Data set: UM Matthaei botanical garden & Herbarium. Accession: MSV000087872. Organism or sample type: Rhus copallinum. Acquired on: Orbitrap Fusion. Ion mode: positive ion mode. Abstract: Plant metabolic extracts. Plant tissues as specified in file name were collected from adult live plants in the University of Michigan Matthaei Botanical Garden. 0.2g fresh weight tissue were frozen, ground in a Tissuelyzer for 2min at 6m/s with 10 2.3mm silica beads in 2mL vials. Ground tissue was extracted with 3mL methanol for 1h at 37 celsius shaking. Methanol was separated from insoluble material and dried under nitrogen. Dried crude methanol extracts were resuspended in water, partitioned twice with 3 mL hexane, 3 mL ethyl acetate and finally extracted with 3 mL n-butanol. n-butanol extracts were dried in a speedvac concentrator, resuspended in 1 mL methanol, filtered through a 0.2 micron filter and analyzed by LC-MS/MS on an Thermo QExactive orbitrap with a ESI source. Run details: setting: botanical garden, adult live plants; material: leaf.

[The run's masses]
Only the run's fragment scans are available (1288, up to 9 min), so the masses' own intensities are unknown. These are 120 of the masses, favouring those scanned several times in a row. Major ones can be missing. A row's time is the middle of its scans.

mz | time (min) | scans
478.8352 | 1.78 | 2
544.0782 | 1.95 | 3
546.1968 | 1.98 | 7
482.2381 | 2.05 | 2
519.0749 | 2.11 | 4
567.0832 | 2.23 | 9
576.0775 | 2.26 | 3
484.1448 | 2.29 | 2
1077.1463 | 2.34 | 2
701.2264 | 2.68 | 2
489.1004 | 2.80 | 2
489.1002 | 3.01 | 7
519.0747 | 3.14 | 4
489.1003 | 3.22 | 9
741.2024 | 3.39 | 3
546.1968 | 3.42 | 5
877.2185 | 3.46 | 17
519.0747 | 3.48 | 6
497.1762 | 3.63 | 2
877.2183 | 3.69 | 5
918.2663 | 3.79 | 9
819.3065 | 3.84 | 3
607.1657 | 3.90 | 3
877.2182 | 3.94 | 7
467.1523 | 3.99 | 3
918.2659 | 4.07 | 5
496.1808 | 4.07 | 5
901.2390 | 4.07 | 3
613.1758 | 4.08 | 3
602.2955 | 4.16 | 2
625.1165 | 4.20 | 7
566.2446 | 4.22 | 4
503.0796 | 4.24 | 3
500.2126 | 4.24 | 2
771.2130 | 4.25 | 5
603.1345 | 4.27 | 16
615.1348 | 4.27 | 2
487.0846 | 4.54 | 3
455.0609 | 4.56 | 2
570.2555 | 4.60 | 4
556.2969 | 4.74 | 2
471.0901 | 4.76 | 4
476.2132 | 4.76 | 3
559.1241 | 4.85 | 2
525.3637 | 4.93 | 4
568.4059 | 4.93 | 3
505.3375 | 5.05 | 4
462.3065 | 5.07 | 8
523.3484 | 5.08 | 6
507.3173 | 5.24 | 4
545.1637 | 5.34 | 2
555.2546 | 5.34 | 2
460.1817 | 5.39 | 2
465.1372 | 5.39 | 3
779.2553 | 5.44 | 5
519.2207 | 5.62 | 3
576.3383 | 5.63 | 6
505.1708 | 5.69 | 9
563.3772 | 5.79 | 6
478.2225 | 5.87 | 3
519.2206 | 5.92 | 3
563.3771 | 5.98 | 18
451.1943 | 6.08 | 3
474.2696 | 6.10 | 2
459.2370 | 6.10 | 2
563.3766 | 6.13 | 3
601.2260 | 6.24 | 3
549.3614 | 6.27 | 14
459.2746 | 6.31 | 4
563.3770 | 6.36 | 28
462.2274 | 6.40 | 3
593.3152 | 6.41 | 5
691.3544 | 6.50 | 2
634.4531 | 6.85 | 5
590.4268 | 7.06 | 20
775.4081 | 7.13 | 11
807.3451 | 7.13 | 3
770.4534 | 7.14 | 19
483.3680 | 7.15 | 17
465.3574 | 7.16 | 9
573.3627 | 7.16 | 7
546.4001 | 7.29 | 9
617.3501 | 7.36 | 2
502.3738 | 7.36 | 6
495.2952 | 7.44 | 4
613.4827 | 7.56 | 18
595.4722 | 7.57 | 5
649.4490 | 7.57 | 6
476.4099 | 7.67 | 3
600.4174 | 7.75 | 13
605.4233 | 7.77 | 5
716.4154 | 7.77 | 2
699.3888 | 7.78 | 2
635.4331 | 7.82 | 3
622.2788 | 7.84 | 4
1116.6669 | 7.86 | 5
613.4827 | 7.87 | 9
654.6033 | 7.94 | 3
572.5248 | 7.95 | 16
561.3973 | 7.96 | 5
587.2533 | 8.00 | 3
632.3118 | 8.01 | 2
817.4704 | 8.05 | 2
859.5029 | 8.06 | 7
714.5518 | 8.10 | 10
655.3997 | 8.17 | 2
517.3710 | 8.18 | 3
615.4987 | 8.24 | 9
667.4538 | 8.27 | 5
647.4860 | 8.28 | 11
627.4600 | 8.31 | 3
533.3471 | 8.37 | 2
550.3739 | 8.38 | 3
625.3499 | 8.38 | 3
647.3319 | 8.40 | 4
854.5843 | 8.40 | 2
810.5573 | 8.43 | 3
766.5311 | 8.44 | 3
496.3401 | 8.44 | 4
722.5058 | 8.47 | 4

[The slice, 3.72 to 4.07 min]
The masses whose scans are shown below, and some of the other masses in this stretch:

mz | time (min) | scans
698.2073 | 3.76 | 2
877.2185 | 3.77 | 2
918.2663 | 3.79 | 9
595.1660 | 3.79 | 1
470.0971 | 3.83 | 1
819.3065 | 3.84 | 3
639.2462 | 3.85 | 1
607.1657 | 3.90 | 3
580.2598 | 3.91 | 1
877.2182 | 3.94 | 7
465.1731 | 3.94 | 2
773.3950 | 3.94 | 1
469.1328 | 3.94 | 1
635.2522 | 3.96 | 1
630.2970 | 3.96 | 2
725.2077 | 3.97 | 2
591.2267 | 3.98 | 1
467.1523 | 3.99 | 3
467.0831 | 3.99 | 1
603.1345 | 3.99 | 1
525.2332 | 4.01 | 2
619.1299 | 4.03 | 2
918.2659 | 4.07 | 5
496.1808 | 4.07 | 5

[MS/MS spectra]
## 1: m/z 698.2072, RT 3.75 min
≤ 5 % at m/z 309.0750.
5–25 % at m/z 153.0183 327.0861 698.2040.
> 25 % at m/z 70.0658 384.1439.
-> Small ions: 70.0658 C4H8N+. Ranked ion formulas (unconfirmed): C32H37NNaO15+, score 0.09. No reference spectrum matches.

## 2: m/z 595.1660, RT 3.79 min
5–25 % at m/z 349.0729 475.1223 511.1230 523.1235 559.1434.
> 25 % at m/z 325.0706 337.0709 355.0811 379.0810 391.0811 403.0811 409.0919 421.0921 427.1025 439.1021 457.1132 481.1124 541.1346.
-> [M+H]+, C27H30O15, c1cc(O)ccc1-c1cc(=O)c2c(O)c(C3OC(CO)C(O)C(O)C3O)c(O)c(C3OC(CO)C(O)C(O)C3O)c2o1, Vicenin 2 [level 2] No standard was run, so an isomer is possible. (Phenylpropanoids and polyketides > Flavonoids).
Annotated peaks: m/z 325.0706 C18H13O6+; m/z 337.0709 C19H13O6+; m/z 355.0811 C19H15O7+; m/z 427.1025 C22H19O9+ (C5H12O6 lost); m/z 457.1132 C23H21O10+ (C4H10O5 lost); m/z 481.1124 C25H21O10+; m/z 511.1230 C26H23O11+; m/z 523.1235 C27H23O11+; m/z 541.1346 C27H25O12+ (3 H2O lost); m/z 559.1434 C27H27O13+ (2 H2O lost)

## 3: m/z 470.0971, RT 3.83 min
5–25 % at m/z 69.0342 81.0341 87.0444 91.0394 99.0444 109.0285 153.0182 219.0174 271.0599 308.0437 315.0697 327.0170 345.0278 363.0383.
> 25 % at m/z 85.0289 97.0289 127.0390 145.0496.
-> Neutral losses: C6H10O5 to 308.0437. Small ions: 127.0390 C6H7O3+, 109.0285 C6H5O2+, 99.0444 C5H7O2+, 97.0289 C5H5O2+, 91.0394 C3H7O3+, 87.0444 C4H7O2+, 85.0289 C4H5O2+, 81.0341 C5H5O+, 69.0342 C4H5O+. No formula scored well. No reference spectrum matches.

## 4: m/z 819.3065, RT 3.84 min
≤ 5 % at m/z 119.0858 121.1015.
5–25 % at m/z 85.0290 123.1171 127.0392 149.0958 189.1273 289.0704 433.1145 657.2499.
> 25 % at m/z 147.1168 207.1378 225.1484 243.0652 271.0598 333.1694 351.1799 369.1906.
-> Small ions: 147.1168 C11H15+, 127.0392 C6H7O3+, 123.1171 C9H15+, 85.0290 C4H5O2+. No formula scored well. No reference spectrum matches.

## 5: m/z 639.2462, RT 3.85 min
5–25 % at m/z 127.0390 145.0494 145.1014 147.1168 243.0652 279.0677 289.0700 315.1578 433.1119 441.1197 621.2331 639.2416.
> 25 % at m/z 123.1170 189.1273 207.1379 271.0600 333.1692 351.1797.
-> Ranked ion formulas (unconfirmed): C34H39O12+, score 0.57; C22H43N2O19+, score 0.28; C35H35N4O8+, score 0.14. The first would be C34H38O12 as [M+H]+. Assuming C34H39O12+: peaks explained: 621.2331 C34H37O11+, 441.1197 C23H21O9+, 433.1119 C21H21O10+, 351.1797 C19H27O6+, 333.1692 C19H25O5+, 315.1578 C19H23O4+, 289.0700 C15H13O6+, 271.0600 C15H11O5+, 243.0652 C14H11O4+, 207.1379 C13H19O2+, 189.1273 C13H17O+, 147.1168 C11H15+, 145.1014 C11H13+, 145.0494 C6H9O4+, 127.0390 C6H7O3+, 123.1170 C9H15+. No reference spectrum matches.

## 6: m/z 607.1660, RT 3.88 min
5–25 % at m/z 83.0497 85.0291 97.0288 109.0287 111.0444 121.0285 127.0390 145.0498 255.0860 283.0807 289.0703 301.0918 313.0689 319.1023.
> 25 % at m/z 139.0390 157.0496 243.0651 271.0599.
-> Composition C28H31O15+; not identified further.
Annotated peaks: m/z 83.0497 C5H7O+; m/z 85.0291 C4H5O2+; m/z 97.0288 C5H5O2+; m/z 109.0287 C6H5O2+; m/z 111.0444 C6H7O2+; m/z 121.0285 C7H5O2+; m/z 127.0390 C6H7O3+; m/z 139.0390 C7H7O3+; m/z 145.0498 C6H9O4+; m/z 157.0496 C7H9O4+; m/z 243.0651 C14H11O4+; m/z 255.0860 C12H15O6+; m/z 271.0599 C15H11O5+; m/z 283.0807 C13H15O7+; m/z 289.0703 C15H13O6+; m/z 301.0918 C13H17O8+; m/z 319.1023 C13H19O9+

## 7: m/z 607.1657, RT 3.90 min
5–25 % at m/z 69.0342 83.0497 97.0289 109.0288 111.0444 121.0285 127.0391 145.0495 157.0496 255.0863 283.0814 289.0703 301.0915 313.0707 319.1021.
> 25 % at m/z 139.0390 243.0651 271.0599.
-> Composition C28H31O15+; not identified further.
Annotated peaks: m/z 69.0342 C4H5O+; m/z 83.0497 C5H7O+; m/z 97.0289 C5H5O2+; m/z 109.0288 C6H5O2+; m/z 111.0444 C6H7O2+; m/z 121.0285 C7H5O2+; m/z 127.0391 C6H7O3+; m/z 139.0390 C7H7O3+; m/z 145.0495 C6H9O4+; m/z 157.0496 C7H9O4+; m/z 243.0651 C14H11O4+; m/z 255.0863 C12H15O6+; m/z 271.0599 C15H11O5+; m/z 283.0814 C13H15O7+; m/z 289.0703 C15H13O6+; m/z 301.0915 C13H17O8+; m/z 313.0707 C17H13O6+; m/z 319.1021 C13H19O9+

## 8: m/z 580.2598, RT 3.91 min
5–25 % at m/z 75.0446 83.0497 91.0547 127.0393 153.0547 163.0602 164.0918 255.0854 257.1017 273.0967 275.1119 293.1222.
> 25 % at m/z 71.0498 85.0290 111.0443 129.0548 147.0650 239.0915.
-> C25H42NO14+; most likely C25H38O14 as [M+NH4]+. No structure assigned. Likely class: Organooxygen compounds.
Annotated peaks: m/z 71.0498 C4H7O+; m/z 75.0446 C3H7O2+; m/z 83.0497 C5H7O+; m/z 85.0290 C4H5O2+; m/z 91.0547 C7H7+; m/z 111.0443 C6H7O2+; m/z 127.0393 C6H7O3+; m/z 129.0548 C6H9O3+; m/z 147.0650 C6H11O4+; m/z 153.0547 C8H9O3+; m/z 163.0602 C6H11O5+; m/z 164.0918 C6H14NO4+; m/z 239.0915 C12H15O5+; m/z 255.0854 C12H15O6+; m/z 257.1017 C12H17O6+; m/z 273.0967 C12H17O7+; m/z 275.1119 C12H19O7+; m/z 293.1222 C12H21O8+

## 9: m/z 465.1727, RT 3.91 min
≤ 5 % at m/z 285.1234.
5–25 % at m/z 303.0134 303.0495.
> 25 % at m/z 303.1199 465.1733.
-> C21H30NaO10+; most likely C21H30O10 as [M+Na]+. No structure assigned.
Annotated peaks: m/z 303.1199 C15H20NaO5+ (C6H10O5 lost); m/z 465.1733 C21H30NaO10+ precursor

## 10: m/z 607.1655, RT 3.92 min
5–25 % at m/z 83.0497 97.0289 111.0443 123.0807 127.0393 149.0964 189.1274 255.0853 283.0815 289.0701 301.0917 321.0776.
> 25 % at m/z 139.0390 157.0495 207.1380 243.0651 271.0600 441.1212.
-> Composition C28H31O15+; not identified further.
Annotated peaks: m/z 83.0497 C5H7O+; m/z 97.0289 C5H5O2+; m/z 111.0443 C6H7O2+; m/z 123.0807 C8H11O+; m/z 127.0393 C6H7O3+; m/z 139.0390 C7H7O3+; m/z 149.0964 C10H13O+; m/z 157.0495 C7H9O4+; m/z 189.1274 C13H17O+; m/z 207.1380 C13H19O2+; m/z 243.0651 C14H11O4+; m/z 255.0853 C12H15O6+; m/z 271.0600 C15H11O5+; m/z 283.0815 C13H15O7+; m/z 289.0701 C15H13O6+; m/z 301.0917 C13H17O8+; m/z 321.0776 C19H13O5+

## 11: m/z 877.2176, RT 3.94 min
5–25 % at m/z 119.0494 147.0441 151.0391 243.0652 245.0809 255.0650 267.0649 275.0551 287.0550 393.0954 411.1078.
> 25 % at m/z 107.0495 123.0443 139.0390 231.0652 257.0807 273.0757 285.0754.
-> C43H41O20+; most likely C43H40O20 as [M+H]+. No structure assigned.
Annotated peaks: m/z 107.0495 C7H7O+; m/z 119.0494 C8H7O+; m/z 123.0443 C7H7O2+; m/z 139.0390 C7H7O3+; m/z 147.0441 C9H7O2+; m/z 151.0391 C8H7O3+; m/z 231.0652 C13H11O4+; m/z 243.0652 C14H11O4+; m/z 245.0809 C14H13O4+; m/z 255.0650 C15H11O4+; m/z 257.0807 C15H13O4+; m/z 267.0649 C16H11O4+; m/z 273.0757 C15H13O5+; m/z 275.0551 C14H11O6+; m/z 285.0754 C16H13O5+; m/z 287.0550 C15H11O6+; m/z 393.0954 C22H17O7+; m/z 411.1078 C22H19O8+
Ranked candidates for C43H40O20 [M+H]+: O=C(OC1Cc2c(O)cc(O)c(C3c4c(O)cc(O)cc4OC(c4ccc(O)cc4)C3OC3OC(CO)C(O)C(O)C3O)c2OC1c1ccc(O)c(O)c1)c1cc(O)c(O)c(O)c1 (in silico) 0.10; other 0.90

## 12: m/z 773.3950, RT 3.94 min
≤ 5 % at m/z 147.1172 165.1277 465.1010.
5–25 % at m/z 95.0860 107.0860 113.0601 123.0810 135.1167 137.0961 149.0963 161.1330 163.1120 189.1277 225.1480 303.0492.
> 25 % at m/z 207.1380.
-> Composition C38H61O16+; not identified further.
Annotated peaks: m/z 95.0860 C7H11+; m/z 107.0860 C8H11+; m/z 113.0601 C6H9O2+; m/z 123.0810 C8H11O+; m/z 135.1167 C10H15+; m/z 137.0961 C9H13O+; m/z 147.1172 C11H15+; m/z 149.0963 C10H13O+; m/z 161.1330 C12H17+; m/z 163.1120 C11H15O+; m/z 165.1277 C11H17O+; m/z 189.1277 C13H17O+; m/z 207.1380 C13H19O2+; m/z 225.1480 C13H21O3+; m/z 303.0492 C15H11O7+

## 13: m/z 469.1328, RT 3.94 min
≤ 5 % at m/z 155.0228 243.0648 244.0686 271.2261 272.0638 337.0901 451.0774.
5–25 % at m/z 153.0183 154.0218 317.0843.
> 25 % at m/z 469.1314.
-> Tentative composition C19H26NaO12+. This scan alone may not settle the call.
Annotated peaks: m/z 153.0183 C7H5O4+; m/z 243.0648 C14H11O4+; m/z 317.0843 C11H18NaO9+ (C8H8O3 lost); m/z 337.0901 C14H18NaO8+ (C5H8O4 lost); m/z 469.1314 C19H26NaO12+ precursor
Ranked candidates for C19H26O12 [M+Na]+: COC(=O)c1ccc(OC2OC(CO)C(O)C(O)C2OC2OCC(O)(CO)C2O)cc1 0.10; Gaultherin, COC(=O)c1ccccc1OC1OC(COC2OCC(O)C(O)C2O)C(O)C(O)C1O 0.04; Bungeiside D, CC(=O)c1ccc(OC2OC(COC3OCC(O)C(O)C3O)C(O)C(O)C2O)cc1O 0.03; Cinnacasolide A, COC(=O)c1cccc(OC2OC(COC3OCC(O)(CO)C3O)C(O)C(O)C2O)c1 0.03; other 0.80

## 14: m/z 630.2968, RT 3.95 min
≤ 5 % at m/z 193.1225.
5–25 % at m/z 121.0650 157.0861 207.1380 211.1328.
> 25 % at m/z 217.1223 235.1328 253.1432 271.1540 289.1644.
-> C26H48NO16+; most likely C26H44O16 as [M+NH4]+. No structure assigned.
Annotated peaks: m/z 121.0650 C8H9O+; m/z 157.0861 C8H13O3+; m/z 193.1225 C12H17O2+; m/z 207.1380 C13H19O2+; m/z 211.1328 C12H19O3+; m/z 217.1223 C14H17O2+; m/z 235.1328 C14H19O3+; m/z 253.1432 C14H21O4+; m/z 271.1540 C14H23O5+; m/z 289.1644 C14H25O6+
Ranked candidates for C26H44O16 [M+NH4]+: CC(CC=CCC(C)C(CC(=O)O)OC1OC(CO)C(O)C(O)C1O)C(CC(=O)O)OC1OC(CO)C(O)C(O)C1O 0.17; other 0.83

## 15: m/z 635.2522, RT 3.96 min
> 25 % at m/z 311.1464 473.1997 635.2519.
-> Elutes with scan 14, and together they fit one molecule, C26H44O16, as [M+NH4]+ there and [M+Na]+ here. The ion is then C26H44NaO16+.
Annotated peaks: m/z 311.1464 C14H24NaO6+; m/z 473.1997 C20H34NaO11+ (C6H10O5 lost); m/z 635.2519 C26H44NaO16+ precursor

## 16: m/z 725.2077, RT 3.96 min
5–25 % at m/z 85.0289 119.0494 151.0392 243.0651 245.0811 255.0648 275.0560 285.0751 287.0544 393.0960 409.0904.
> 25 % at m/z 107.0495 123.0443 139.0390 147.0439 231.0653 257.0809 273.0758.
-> C36H37O16+; most likely C36H36O16 as [M+H]+. No structure assigned. Likely class: Flavonoids.
Annotated peaks: m/z 85.0289 C4H5O2+; m/z 107.0495 C7H7O+; m/z 119.0494 C8H7O+; m/z 123.0443 C7H7O2+; m/z 139.0390 C7H7O3+; m/z 147.0439 C9H7O2+; m/z 151.0392 C8H7O3+; m/z 231.0653 C13H11O4+; m/z 243.0651 C14H11O4+; m/z 245.0811 C14H13O4+; m/z 255.0648 C15H11O4+; m/z 257.0809 C15H13O4+; m/z 273.0758 C15H13O5+; m/z 275.0560 C14H11O6+; m/z 285.0751 C16H13O5+; m/z 287.0544 C15H11O6+; m/z 393.0960 C22H17O7+; m/z 409.0904 C22H17O8+
Ranked candidates for C36H36O16 [M+H]+: OCC1OC(OC2Cc3c(O)cc(O)c(C4c5c(O)cc(O)cc5OC(c5ccc(O)cc5)C4O)c3OC2c2ccc(O)c(O)c2)C(O)C(O)C1O 0.09; OCC1OC(OC2C(c3ccc(O)cc3)Oc3cc(O)cc(O)c3C2c2c(O)cc(O)c3c2OC(c2ccc(O)c(O)c2)C(O)C3)C(O)C(O)C1O 0.04; other 0.87

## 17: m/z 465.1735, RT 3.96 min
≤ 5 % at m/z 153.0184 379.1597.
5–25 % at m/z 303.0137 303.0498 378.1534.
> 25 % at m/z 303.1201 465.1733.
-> C21H30NaO10+; most likely C21H30O10 as [M+Na]+. No structure assigned.
Annotated peaks: m/z 153.0184 C7H5O4+; m/z 303.1201 C15H20NaO5+ (C6H10O5 lost); m/z 378.1534 C16H26O10+•; m/z 465.1733 C21H30NaO10+ precursor

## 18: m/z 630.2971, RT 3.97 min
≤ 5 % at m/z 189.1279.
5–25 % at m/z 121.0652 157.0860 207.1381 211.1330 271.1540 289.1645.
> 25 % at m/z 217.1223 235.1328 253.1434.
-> C26H48NO16+; most likely C26H44O16 as [M+NH4]+. No structure assigned.
Annotated peaks: m/z 121.0652 C8H9O+; m/z 157.0860 C8H13O3+; m/z 189.1279 C13H17O+; m/z 207.1381 C13H19O2+; m/z 211.1330 C12H19O3+; m/z 217.1223 C14H17O2+; m/z 235.1328 C14H19O3+; m/z 253.1434 C14H21O4+; m/z 271.1540 C14H23O5+; m/z 289.1645 C14H25O6+
Ranked candidates for C26H44O16 [M+NH4]+: CC(CC=CCC(C)C(CC(=O)O)OC1OC(CO)C(O)C(O)C1O)C(CC(=O)O)OC1OC(CO)C(O)C(O)C1O 0.17; other 0.83

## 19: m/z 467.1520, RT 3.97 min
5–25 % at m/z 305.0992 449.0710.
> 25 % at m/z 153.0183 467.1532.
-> C20H28NaO11+; most likely C20H28O11 as [M+Na]+. No structure assigned.
Annotated peaks: m/z 153.0183 C7H5O4+; m/z 305.0992 C14H18NaO6+ (C6H10O5 lost); m/z 467.1532 C20H28NaO11+ precursor

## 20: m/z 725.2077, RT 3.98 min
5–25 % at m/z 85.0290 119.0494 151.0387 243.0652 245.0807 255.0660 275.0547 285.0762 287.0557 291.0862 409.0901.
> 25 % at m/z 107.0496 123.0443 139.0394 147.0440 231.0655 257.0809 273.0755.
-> C36H37O16+; most likely C36H36O16 as [M+H]+. No structure assigned.
Annotated peaks: m/z 85.0290 C4H5O2+; m/z 107.0496 C7H7O+; m/z 119.0494 C8H7O+; m/z 123.0443 C7H7O2+; m/z 139.0394 C7H7O3+; m/z 147.0440 C9H7O2+; m/z 151.0387 C8H7O3+; m/z 231.0655 C13H11O4+; m/z 243.0652 C14H11O4+; m/z 245.0807 C14H13O4+; m/z 255.0660 C15H11O4+; m/z 257.0809 C15H13O4+; m/z 273.0755 C15H13O5+; m/z 275.0547 C14H11O6+; m/z 285.0762 C16H13O5+; m/z 287.0557 C15H11O6+; m/z 291.0862 C15H15O6+; m/z 409.0901 C22H17O8+
Ranked candidates for C36H36O16 [M+H]+: OCC1OC(OC2Cc3c(O)cc(O)c(C4c5c(O)cc(O)cc5OC(c5ccc(O)cc5)C4O)c3OC2c2ccc(O)c(O)c2)C(O)C(O)C1O 0.09; OCC1OC(OC2C(c3ccc(O)cc3)Oc3cc(O)cc(O)c3C2c2c(O)cc(O)c3c2OC(c2ccc(O)c(O)c2)C(O)C3)C(O)C(O)C1O 0.04; other 0.87

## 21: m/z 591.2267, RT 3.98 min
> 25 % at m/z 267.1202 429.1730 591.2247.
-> Tentative composition C24H40NaO15+.
Annotated peaks: m/z 267.1202 C12H20NaO5+; m/z 429.1730 C18H30NaO10+ (C6H10O5 lost); m/z 591.2247 C24H40NaO15+ precursor

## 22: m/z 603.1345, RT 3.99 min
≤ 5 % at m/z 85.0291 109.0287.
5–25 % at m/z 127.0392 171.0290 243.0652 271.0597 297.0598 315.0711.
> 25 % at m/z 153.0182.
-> Composition C28H27O15+; not identified further.
Annotated peaks: m/z 85.0291 C4H5O2+; m/z 109.0287 C6H5O2+; m/z 127.0392 C6H7O3+; m/z 153.0182 C7H5O4+; m/z 171.0290 C7H7O5+; m/z 243.0652 C14H11O4+; m/z 271.0597 C15H11O5+; m/z 297.0598 C13H13O8+; m/z 315.0711 C13H15O9+

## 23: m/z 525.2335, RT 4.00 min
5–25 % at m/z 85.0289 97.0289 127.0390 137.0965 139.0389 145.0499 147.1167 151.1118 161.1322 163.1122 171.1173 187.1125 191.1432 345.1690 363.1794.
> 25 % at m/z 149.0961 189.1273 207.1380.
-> Tentative composition C26H37O11+.
Annotated peaks: m/z 85.0289 C4H5O2+; m/z 97.0289 C5H5O2+; m/z 127.0390 C6H7O3+; m/z 137.0965 C9H13O+; m/z 139.0389 C7H7O3+; m/z 145.0499 C6H9O4+; m/z 147.1167 C11H15+; m/z 149.0961 C10H13O+; m/z 151.1118 C10H15O+; m/z 161.1322 C12H17+; m/z 163.1122 C11H15O+; m/z 171.1173 C13H15+; m/z 187.1125 C13H15O+; m/z 189.1273 C13H17O+; m/z 191.1432 C13H19O+; m/z 207.1380 C13H19O2+; m/z 345.1690 C20H25O5+ (C6H12O6 lost); m/z 363.1794 C20H27O6+ (C6H10O5 lost)

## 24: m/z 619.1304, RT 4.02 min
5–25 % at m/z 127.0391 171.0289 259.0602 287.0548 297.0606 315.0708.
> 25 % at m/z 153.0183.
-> Composition C28H27O16+; not identified further.
Annotated peaks: m/z 127.0391 C6H7O3+; m/z 153.0183 C7H5O4+; m/z 171.0289 C7H7O5+; m/z 259.0602 C14H11O5+; m/z 287.0548 C15H11O6+; m/z 297.0606 C13H13O8+; m/z 315.0708 C13H15O9+

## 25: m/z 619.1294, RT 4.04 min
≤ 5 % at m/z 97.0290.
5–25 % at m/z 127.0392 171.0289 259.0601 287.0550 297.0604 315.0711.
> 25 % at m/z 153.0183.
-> Composition C28H27O16+; not identified further.
Annotated peaks: m/z 97.0290 C5H5O2+; m/z 127.0392 C6H7O3+; m/z 153.0183 C7H5O4+; m/z 171.0289 C7H7O5+; m/z 259.0601 C14H11O5+; m/z 287.0550 C15H11O6+; m/z 297.0604 C13H13O8+; m/z 315.0711 C13H15O9+

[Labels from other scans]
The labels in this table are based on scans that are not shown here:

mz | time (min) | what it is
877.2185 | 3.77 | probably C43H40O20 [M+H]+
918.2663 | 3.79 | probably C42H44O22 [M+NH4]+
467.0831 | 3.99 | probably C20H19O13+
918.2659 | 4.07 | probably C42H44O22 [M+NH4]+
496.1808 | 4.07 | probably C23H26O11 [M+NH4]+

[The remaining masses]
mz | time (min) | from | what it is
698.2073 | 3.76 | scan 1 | unknown
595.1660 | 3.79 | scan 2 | putatively Vicenin 2, C27H30O15 [M+H]+
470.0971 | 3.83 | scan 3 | unknown
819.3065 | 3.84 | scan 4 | unknown
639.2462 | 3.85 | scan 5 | unknown
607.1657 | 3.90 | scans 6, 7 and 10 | C28H31O15+
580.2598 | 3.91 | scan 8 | probably C25H38O14 [M+NH4]+
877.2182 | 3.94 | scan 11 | probably C43H40O20 [M+H]+
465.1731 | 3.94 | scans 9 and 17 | probably C21H30O10 [M+Na]+
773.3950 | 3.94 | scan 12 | C38H61O16+
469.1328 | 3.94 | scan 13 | tentatively C19H26NaO12+
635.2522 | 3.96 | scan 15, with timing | probably [M+Na]+ of the molecule that gives 630.2970 (C26H44O16)
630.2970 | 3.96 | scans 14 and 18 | probably C26H44O16 [M+NH4]+
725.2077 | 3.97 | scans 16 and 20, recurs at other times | probably C36H36O16 [M+H]+ (perhaps background, or a peak's tail)
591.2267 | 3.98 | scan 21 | tentatively C24H40NaO15+
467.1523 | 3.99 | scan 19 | probably C20H28O11 [M+Na]+
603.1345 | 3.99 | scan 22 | C28H27O15+
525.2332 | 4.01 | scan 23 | tentatively C26H37O11+
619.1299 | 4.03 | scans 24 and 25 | C28H27O16+

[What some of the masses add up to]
- At 3.96 min, 2 masses probably come from one molecule, C26H44O16: 630.2970 [M+NH4]+ and 635.2522 [M+Na]+.